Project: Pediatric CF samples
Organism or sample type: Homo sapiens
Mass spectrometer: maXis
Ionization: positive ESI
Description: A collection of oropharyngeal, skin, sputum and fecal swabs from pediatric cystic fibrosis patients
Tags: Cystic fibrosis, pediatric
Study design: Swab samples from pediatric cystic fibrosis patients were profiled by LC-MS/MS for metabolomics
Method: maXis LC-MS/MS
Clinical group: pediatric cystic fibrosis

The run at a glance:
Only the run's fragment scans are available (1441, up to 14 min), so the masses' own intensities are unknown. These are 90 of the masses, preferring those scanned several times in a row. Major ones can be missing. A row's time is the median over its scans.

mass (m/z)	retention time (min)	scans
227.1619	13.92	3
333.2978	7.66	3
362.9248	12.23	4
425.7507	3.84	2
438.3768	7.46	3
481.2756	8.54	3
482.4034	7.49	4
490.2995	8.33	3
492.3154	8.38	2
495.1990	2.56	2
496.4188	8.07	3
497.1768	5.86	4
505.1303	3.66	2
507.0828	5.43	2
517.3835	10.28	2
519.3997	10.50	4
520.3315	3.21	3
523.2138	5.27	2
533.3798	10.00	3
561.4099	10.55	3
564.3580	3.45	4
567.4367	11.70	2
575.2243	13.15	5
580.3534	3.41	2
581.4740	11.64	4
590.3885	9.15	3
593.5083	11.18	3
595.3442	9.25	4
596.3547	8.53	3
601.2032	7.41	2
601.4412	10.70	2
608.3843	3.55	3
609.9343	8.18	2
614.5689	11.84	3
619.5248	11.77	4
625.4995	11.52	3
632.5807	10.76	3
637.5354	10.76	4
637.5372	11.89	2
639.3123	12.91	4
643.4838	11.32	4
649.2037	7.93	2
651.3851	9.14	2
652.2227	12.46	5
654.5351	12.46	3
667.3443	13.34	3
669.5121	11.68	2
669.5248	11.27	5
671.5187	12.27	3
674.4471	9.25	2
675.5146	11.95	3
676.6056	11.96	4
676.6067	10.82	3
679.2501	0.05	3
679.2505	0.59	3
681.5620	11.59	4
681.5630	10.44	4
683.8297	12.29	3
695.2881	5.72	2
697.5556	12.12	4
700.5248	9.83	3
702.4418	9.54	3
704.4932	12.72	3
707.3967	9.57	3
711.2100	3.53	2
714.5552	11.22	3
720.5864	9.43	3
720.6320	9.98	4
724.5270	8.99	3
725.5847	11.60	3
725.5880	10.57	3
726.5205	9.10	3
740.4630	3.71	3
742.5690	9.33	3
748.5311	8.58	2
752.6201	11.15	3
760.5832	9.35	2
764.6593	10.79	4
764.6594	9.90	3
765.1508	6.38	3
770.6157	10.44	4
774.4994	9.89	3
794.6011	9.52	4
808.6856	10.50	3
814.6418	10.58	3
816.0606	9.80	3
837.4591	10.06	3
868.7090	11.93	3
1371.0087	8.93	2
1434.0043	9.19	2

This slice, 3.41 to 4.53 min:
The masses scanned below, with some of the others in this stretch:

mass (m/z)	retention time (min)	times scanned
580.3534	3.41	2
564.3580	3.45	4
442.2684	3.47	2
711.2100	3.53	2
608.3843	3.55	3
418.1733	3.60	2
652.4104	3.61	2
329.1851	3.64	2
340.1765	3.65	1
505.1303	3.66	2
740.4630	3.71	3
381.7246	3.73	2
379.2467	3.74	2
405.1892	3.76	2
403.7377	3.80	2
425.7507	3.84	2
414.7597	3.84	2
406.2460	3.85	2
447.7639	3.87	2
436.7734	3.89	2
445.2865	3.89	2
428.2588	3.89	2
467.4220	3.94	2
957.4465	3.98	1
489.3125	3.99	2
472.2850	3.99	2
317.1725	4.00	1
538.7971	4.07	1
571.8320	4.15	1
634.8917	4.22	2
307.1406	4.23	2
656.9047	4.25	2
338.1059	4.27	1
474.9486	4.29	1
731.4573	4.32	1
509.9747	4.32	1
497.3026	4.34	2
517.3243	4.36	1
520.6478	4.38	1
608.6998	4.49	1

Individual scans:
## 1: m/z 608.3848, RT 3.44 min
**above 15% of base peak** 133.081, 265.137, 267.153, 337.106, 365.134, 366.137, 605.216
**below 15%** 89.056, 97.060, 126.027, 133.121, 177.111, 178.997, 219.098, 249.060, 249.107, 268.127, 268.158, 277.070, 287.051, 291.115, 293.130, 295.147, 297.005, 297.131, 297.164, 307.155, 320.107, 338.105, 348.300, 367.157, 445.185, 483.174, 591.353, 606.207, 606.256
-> Ion formula probably C26H58NO14+. A better scan would help confirm this. Much of the strong signal is not assigned to this ion.

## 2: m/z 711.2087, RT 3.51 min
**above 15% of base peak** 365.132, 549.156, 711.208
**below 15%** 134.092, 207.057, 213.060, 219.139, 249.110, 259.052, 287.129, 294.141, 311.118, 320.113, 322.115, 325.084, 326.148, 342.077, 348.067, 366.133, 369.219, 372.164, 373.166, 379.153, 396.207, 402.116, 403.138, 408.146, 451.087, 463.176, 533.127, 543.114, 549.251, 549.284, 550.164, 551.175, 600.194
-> The ion is C30H40NaO18+.
Assigned peaks: 213.060 C6H13O8+; 249.110 C12H18NaO4+; 365.132 C29H17+; 379.153 C23H23O5+; 403.138 C21H23O8+; 451.087 C20H19O12+; 533.127 C23H26NaO13+; 543.114 C17H28NaO18+; 549.156 C24H30NaO13+; 711.208 precursor

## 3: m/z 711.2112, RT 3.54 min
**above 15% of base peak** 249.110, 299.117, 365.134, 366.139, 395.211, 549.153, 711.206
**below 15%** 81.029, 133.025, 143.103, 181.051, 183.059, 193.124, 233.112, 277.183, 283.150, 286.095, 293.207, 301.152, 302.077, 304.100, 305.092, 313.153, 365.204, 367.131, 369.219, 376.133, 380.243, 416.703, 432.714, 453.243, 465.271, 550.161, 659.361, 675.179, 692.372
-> Ion formula probably C30H40NaO18+. A better scan would help confirm this.
Assigned peaks: 133.025 C6H6NaO2+; 249.110 C12H18NaO4+; 283.150 C13H24NaO5+; 293.207 C16H30NaO3+; 302.077 C16H14O6+•; 365.134 C20H22NaO5+; 366.139 C29H18+•; 711.206 precursor

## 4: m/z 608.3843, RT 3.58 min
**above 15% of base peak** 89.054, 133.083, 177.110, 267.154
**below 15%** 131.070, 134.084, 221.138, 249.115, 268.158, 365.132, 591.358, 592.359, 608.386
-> Ion formula probably C26H58NO14+. Much of the strong signal is not assigned to this ion.

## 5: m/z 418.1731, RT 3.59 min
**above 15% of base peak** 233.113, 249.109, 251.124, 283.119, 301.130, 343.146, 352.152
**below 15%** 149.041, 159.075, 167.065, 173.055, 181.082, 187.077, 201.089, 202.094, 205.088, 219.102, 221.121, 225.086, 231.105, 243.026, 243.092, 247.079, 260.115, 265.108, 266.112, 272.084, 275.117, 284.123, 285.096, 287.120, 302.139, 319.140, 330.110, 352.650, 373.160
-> By mass alone: 173.055 C6H9N2O4+, 159.075 C6H11N2O3+. No formula scored well. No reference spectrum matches.

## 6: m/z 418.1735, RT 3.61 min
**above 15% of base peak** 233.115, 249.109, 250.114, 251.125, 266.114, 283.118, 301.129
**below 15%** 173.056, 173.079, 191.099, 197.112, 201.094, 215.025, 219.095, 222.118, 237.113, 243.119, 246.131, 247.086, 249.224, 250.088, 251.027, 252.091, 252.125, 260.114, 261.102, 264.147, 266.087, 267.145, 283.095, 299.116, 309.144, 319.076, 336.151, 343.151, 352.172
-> [M+Na]+ of C21H30ClNO4; best candidate, uncertain: COCCC(CC1(C(=O)NCCCc2ccc(Cl)cc2)CCCC1)C(=O)O.
Assigned peaks: 173.079 C6H14NaO4+; 215.025 C13H8ClO+; 233.115 C12H18NaO3+; 247.086 C13H17ClNaO+; 249.109 C12H18NaO4+; 251.125 C12H20NaO4+; 264.147 C14H24ClNNa+; 283.118 C15H18NNaO3+•; 299.116 C17H21ClNaO+; 309.144 C18H22NaO3+

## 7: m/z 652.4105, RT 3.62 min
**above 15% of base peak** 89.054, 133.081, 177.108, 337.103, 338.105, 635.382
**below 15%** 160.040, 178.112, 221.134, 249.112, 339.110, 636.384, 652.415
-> The ion is C28H62NO15+. A better scan would help confirm this.

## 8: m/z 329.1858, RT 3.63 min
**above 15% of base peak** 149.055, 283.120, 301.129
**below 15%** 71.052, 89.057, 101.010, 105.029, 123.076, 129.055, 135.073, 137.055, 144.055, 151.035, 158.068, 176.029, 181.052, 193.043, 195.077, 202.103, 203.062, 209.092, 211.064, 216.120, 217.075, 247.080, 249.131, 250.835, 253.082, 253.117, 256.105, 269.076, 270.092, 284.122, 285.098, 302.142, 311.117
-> Ion formula probably C19H25N2O3+. A better scan would help confirm this. Much of the strong signal is not assigned to this ion.

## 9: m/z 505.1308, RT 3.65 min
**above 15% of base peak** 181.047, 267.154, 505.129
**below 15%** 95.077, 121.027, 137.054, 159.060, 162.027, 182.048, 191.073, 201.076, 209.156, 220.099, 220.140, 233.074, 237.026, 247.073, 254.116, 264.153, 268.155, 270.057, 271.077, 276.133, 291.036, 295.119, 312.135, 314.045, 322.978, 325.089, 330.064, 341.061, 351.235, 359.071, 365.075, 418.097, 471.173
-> Ion formula probably C22H26NaO12+. A better scan would help confirm this.

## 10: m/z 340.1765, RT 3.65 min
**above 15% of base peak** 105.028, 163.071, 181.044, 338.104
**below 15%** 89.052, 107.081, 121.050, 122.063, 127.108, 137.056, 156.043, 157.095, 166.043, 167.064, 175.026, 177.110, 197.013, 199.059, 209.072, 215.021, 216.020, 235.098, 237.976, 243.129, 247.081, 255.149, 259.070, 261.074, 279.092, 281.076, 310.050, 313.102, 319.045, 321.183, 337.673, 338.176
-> By mass alone: 107.081 C3H11N2O2+. No formula scored well. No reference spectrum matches.

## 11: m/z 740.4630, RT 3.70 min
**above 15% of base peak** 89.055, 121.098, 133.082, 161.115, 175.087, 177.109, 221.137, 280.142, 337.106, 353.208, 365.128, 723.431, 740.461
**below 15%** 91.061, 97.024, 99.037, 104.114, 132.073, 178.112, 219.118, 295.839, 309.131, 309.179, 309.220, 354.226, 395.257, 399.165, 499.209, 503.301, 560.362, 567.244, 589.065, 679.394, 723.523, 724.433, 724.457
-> Ion formula probably C32H70NO17+.

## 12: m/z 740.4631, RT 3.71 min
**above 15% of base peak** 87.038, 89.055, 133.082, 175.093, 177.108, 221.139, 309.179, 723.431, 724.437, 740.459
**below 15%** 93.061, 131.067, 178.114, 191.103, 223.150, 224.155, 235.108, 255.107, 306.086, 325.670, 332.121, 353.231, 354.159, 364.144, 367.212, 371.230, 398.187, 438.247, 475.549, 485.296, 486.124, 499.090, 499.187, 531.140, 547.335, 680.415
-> Ion formula probably C32H70NO17+. A better scan would help confirm this. Much of the strong signal is not assigned to this ion.

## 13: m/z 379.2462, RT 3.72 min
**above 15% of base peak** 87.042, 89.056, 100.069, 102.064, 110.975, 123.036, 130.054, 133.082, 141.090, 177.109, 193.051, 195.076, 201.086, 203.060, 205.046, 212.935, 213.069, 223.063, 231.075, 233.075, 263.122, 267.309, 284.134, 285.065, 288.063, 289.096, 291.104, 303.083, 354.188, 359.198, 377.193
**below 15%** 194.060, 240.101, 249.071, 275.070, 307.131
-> Ion formula probably C22H35O5+. Much of the strong signal is not assigned to this ion.

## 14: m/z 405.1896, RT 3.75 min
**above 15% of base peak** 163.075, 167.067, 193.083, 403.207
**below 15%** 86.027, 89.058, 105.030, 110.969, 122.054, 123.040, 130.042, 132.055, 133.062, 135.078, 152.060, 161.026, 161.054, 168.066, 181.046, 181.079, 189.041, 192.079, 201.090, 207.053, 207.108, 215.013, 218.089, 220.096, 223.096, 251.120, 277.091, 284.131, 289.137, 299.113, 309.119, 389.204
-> Ion C22H29O7+, likely [M+H]+ of C22H28O7; structure open. Much of the strong signal is not assigned to this ion.

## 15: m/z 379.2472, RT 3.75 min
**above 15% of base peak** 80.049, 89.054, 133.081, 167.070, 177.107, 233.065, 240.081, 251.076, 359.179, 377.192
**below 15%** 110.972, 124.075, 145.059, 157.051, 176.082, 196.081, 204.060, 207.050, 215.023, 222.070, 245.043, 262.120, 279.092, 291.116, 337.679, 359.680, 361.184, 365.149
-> By mass alone: 167.070 C9H11O3+, 124.075 C7H10NO+, 80.049 C5H6N+. No formula scored well. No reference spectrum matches.

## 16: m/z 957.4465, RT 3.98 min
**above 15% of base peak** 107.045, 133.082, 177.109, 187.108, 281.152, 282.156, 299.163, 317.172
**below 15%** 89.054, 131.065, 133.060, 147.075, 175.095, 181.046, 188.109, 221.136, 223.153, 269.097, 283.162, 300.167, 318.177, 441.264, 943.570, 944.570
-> The ion is C50H69O18+.
Assigned peaks: 281.152 C19H21O2+; 299.163 C19H23O3+; 317.172 C19H25O4+

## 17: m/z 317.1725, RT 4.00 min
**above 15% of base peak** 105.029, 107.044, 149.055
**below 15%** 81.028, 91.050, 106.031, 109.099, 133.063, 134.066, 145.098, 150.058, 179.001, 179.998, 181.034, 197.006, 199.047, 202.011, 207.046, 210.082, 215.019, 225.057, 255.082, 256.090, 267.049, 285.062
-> The ion is C19H25O4+. A better scan would help confirm this. Much of the strong signal is not assigned to this ion.

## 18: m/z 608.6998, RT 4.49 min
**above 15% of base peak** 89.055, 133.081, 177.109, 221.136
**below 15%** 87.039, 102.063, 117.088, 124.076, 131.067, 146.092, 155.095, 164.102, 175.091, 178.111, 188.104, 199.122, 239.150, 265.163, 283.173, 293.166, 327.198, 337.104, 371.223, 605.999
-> By mass alone: 146.092 C5H12N3O2+, 124.076 C7H10NO+. No formula scored well. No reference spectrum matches.

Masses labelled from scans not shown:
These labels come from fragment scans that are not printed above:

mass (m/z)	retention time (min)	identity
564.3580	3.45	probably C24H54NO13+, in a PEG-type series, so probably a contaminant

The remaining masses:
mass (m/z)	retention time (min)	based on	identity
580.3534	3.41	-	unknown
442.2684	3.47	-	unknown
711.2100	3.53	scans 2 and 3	C30H40NaO18+
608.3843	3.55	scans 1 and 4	tentatively C26H58NO14+ (the spectrum may be mixed), in a PEG-type series, so probably a contaminant
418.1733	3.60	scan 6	tentatively COCCC(CC1(C(=O)NCCCc2ccc(Cl)cc2)CCCC1)C(=O)O, C21H30ClNO4 [M+Na]+
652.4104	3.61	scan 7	probably C28H62NO15+, in a PEG-type series, so probably a contaminant
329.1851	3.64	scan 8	tentatively C19H25N2O3+ (the spectrum may be mixed)
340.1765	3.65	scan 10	unknown
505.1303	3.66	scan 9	tentatively C22H26NaO12+
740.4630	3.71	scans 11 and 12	tentatively C32H70NO17+, in a PEG-type series, so probably a contaminant
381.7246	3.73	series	probably an ethoxylated polymer, in a series 44.026 Da apart in neutral mass
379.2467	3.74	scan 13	tentatively C22H35O5+ (the spectrum may be mixed)
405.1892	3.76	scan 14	probably C22H28O7 [M+H]+ (the spectrum may be mixed)
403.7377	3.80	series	probably an ethoxylated polymer, in a series 44.026 Da apart in neutral mass
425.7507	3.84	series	probably an ethoxylated polymer, in a series 44.026 Da apart in neutral mass
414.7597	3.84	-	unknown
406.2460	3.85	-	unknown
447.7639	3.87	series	probably an ethoxylated polymer, in a series 44.026 Da apart in neutral mass
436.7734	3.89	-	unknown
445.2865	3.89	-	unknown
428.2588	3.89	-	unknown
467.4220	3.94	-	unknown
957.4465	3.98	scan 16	C50H69O18+
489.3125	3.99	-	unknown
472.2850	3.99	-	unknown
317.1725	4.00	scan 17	probably C19H25O4+ (the spectrum may be mixed)
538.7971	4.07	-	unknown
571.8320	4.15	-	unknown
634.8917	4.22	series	probably an ethoxylated polymer, in a series 44.026 Da apart in neutral mass
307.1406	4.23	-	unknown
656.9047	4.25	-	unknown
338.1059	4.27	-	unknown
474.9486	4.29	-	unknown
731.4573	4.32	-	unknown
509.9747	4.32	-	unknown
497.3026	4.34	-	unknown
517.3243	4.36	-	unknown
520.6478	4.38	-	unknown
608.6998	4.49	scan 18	unknown